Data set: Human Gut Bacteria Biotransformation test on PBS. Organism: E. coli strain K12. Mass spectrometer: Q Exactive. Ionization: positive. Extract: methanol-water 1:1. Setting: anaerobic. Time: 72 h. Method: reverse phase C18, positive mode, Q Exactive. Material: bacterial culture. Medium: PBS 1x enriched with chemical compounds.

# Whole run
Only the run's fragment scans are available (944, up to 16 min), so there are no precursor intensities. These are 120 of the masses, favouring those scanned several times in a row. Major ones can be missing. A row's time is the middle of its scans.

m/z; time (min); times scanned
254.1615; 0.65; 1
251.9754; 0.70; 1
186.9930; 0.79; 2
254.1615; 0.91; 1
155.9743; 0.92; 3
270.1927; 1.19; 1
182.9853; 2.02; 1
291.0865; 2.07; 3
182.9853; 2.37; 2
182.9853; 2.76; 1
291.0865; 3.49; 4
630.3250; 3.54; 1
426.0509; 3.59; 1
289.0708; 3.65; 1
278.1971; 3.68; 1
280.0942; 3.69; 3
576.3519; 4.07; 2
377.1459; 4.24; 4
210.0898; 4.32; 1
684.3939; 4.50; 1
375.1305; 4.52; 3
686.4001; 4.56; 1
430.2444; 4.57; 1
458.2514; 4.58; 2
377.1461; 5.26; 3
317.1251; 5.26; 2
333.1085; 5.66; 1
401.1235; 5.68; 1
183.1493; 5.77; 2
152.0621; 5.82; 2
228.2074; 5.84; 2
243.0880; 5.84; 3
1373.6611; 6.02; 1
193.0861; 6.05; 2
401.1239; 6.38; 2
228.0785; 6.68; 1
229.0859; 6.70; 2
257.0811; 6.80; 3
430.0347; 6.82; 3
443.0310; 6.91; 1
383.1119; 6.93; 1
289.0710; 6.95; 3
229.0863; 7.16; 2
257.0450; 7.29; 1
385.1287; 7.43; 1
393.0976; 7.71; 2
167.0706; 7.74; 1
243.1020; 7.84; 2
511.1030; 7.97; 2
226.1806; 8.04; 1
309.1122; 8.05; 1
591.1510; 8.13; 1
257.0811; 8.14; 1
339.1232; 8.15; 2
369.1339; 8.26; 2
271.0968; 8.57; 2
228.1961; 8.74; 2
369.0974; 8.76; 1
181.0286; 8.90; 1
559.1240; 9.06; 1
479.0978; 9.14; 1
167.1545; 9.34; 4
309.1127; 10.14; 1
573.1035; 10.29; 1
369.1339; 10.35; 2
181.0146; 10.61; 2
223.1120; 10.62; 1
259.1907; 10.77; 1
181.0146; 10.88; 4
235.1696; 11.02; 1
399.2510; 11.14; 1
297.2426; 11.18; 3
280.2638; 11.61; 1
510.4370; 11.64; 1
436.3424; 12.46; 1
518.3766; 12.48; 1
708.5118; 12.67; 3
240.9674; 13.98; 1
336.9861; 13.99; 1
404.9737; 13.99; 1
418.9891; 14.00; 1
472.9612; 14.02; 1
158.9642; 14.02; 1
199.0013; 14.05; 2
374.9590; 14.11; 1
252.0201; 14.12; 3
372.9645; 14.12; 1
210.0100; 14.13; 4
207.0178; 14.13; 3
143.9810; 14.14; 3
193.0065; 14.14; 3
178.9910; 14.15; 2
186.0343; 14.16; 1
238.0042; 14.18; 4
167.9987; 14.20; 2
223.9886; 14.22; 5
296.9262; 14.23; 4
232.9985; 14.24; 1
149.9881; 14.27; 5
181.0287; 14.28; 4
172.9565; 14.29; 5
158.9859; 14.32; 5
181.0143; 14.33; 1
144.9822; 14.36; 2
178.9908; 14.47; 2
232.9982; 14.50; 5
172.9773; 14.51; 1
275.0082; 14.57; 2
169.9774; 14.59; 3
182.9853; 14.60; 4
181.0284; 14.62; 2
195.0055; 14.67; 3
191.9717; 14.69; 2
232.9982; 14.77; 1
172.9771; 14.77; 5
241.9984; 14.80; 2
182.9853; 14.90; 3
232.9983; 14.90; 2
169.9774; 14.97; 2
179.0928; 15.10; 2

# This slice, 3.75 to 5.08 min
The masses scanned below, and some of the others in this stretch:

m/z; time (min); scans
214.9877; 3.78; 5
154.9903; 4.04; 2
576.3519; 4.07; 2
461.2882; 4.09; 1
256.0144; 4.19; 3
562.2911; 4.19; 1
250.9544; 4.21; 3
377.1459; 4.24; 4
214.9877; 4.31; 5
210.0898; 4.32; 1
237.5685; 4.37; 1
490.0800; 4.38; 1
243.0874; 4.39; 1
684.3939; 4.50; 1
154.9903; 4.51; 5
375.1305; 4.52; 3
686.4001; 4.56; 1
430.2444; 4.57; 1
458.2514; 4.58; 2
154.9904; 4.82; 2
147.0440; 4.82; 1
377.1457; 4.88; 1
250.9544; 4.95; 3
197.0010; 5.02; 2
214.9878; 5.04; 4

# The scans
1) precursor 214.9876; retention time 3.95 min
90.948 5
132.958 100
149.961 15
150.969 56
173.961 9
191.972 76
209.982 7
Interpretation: Likely inorganic or metal-containing ion.

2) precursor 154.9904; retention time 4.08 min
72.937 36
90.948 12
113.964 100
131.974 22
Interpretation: Likely inorganic or metal-containing ion.

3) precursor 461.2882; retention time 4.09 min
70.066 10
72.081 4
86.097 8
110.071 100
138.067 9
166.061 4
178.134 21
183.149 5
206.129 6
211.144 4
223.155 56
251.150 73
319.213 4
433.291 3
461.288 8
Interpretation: Unassigned.

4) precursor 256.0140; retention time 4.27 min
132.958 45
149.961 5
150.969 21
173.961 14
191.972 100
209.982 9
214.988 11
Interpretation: Likely inorganic or metal-containing ion.

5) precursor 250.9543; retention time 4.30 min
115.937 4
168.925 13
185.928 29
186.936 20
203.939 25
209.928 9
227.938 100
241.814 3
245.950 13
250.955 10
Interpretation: Likely inorganic or metal-containing ion.

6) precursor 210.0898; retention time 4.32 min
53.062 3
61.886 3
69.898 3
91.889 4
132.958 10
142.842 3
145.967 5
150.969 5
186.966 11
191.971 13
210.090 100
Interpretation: Likely inorganic or metal-containing ion.

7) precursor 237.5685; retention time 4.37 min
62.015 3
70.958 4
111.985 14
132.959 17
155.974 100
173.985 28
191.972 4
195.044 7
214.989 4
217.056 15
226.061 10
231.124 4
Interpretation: Likely inorganic or metal-containing ion.

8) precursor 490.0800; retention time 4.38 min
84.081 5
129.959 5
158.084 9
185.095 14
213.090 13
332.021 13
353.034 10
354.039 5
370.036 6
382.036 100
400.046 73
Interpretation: Not annotated.

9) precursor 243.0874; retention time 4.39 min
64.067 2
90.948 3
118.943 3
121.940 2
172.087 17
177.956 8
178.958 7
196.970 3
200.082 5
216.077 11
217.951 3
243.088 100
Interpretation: Precursor loses HCN to 216.077, HNCO to 200.082.

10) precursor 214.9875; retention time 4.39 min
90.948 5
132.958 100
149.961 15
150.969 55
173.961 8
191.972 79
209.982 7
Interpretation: Likely inorganic or metal-containing ion.

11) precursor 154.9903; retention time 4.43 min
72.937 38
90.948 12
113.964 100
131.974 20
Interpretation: Likely inorganic or metal-containing ion.

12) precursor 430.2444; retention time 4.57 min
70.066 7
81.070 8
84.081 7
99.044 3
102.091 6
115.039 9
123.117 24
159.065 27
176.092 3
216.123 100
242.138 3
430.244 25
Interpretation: Likely COC(=O)CCC(=O)OCCN1C(C)(C)CC(OC(=O)CCC(=O)OC)CC1(C)C (C21H35NO8, [M+H]+). Class: Carboxylic acids and derivatives.
Structure candidates for C21H35NO8 [M+H]+, most likely first:
  COC(=O)CCC(=O)OCCN1C(C)(C)CC(OC(=O)CCC(=O)OC)CC1(C)C: 0.77
  none of these: 0.23
Peak assignments:
  70.066: C4H8N+
  81.070: C6H9+
  84.081: C5H10N+ tetrahydropyridinium (piperidine type)
  102.091: C5H12NO+
  115.039: C5H7O3+ (piece *C(=O)CCC(=O)OC)
  123.117: C9H15+
  159.065: C7H11O4+ (piece *CCOC(=O)CCC(=O)OC)
  216.123: C10H18NO4+
  430.244: C21H36NO8+ precursor

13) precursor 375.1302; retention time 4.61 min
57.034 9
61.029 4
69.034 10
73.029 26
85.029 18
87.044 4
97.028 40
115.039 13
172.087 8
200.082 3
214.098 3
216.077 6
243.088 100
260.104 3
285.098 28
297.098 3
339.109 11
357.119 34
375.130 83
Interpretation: Ion C17H19N4O6+, likely [M+H]+ of C17H18N4O6; structure open. Class: Pteridines and derivatives.
Peak assignments:
  57.034: C3H5O+
  69.034: C4H5O+
  73.029: C3H5O2+
  85.029: C4H5O2+
  97.028: C5H5O2+
  115.039: C5H7O3+
  172.087: C10H10N3+
  216.077: C11H10N3O2+
  243.088: C12H11N4O2+
  285.098: C14H13N4O3+
  339.109: C17H15N4O4+
  357.119: C17H17N4O5+
  375.130: C17H19N4O6+ precursor

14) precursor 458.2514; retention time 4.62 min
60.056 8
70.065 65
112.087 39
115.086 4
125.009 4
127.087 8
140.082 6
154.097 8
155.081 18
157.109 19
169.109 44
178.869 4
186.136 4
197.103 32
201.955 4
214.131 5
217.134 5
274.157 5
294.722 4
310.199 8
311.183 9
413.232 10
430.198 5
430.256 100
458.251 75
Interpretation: Ion formula probably C22H32N7O4+. Class: Carboxylic acids and derivatives.
Structure candidates for C22H31N7O4 [M+H]+, most likely first:
  N=C(N)NCCCC1NC(=O)CNC(=O)C2CCCN2C(=O)C(Cc2ccccc2)NC1=O (in silico): 0.08
  N=C(N)NCCCC1NC(=O)C(Cc2ccccc2)NC(=O)C2CCCN2C(=O)CNC1=O (in silico): 0.04
  none of these: 0.88
Peak assignments:
  70.065: C4H8N+
  112.087: C5H10N3+
  115.086: C5H11N2O+
  127.087: C6H11N2O+
  140.082: C6H10N3O+
  154.097: C7H12N3O+
  155.081: C7H11N2O2+
  157.109: C6H13N4O+
  169.109: C7H13N4O+
  186.136: C7H16N5O+
  197.103: C8H13N4O2+
  217.134: C13H17N2O+
  310.199: C13H24N7O2+
  311.183: C13H23N6O3+
  430.256: C21H32N7O3+
  458.251: C22H32N7O4+ precursor

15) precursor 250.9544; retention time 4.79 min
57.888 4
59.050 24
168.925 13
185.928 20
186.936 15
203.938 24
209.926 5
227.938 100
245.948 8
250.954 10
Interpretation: Likely inorganic or metal-containing ion.

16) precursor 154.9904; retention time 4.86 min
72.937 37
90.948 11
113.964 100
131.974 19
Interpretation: Likely inorganic or metal-containing ion.

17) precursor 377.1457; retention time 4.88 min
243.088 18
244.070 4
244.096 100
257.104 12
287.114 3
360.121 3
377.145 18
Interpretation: Likely Riboflavin, Cc1cc2nc3c(=O)[nH]c(=O)nc-3n(CC(O)C(O)C(O)CO)c2cc1C (C17H20N4O6, [M+H]+). A better scan would help confirm this.
Structure candidates for C17H20N4O6 [M+H]+, most likely first:
  Riboflavin, Cc1cc2nc3c(=O)[nH]c(=O)nc-3n(CC(O)C(O)C(O)CO)c2cc1C: 0.76
  none of these: 0.24
Peak assignments:
  243.088: C12H11N4O2+ (piece *n1c2nc(=O)[nH]c(=O)c-2nc2cc(C)c(C)cc21)
  244.096: C12H12N4O2+•
  257.104: C13H13N4O2+ (piece *Cn1c2nc(=O)[nH]c(=O)c-2nc2cc(C)c(C)cc21)
  377.145: C17H21N4O6+ precursor

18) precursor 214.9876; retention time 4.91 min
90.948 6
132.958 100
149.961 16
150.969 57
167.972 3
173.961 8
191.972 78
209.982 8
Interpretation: Likely inorganic or metal-containing ion.

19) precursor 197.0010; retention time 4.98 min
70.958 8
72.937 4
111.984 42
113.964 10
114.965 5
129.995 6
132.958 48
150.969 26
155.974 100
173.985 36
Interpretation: Likely inorganic or metal-containing ion.

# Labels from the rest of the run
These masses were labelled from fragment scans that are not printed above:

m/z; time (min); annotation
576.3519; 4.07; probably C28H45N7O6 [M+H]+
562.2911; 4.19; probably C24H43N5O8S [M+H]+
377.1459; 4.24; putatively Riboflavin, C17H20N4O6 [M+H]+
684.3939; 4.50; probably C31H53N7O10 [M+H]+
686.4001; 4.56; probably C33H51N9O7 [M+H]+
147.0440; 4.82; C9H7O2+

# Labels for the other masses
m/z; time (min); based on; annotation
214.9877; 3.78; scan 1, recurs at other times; probably an inorganic or metal-containing ion (perhaps background, or a peak's tail)
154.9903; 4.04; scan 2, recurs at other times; probably an inorganic or metal-containing ion (perhaps background, or a peak's tail)
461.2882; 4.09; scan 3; unknown
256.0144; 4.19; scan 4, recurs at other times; probably an inorganic or metal-containing ion (perhaps background, or a peak's tail)
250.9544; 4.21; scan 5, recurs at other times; probably an inorganic or metal-containing ion (perhaps background, or a peak's tail)
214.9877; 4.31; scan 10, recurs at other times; probably an inorganic or metal-containing ion (perhaps background, or a peak's tail)
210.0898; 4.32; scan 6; probably an inorganic or metal-containing ion
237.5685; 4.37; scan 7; probably an inorganic or metal-containing ion
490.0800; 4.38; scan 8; unknown
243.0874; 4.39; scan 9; unknown
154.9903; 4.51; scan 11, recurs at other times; probably an inorganic or metal-containing ion (perhaps background, or a peak's tail)
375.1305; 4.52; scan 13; probably C17H18N4O6 [M+H]+
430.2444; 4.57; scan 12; likely COC(=O)CCC(=O)OCCN1C(C)(C)CC(OC(=O)CCC(=O)OC)CC1(C)C, C21H35NO8 [M+H]+, usually a lab contaminant
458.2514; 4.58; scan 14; tentatively C22H32N7O4+
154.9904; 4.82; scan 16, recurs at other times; probably an inorganic or metal-containing ion (perhaps background, or a peak's tail)
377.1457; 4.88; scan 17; likely Riboflavin, C17H20N4O6 [M+H]+
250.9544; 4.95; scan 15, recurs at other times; probably an inorganic or metal-containing ion (perhaps background, or a peak's tail)
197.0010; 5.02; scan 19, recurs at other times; probably an inorganic or metal-containing ion (perhaps background, or a peak's tail)
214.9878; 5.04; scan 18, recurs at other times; probably an inorganic or metal-containing ion (perhaps background, or a peak's tail)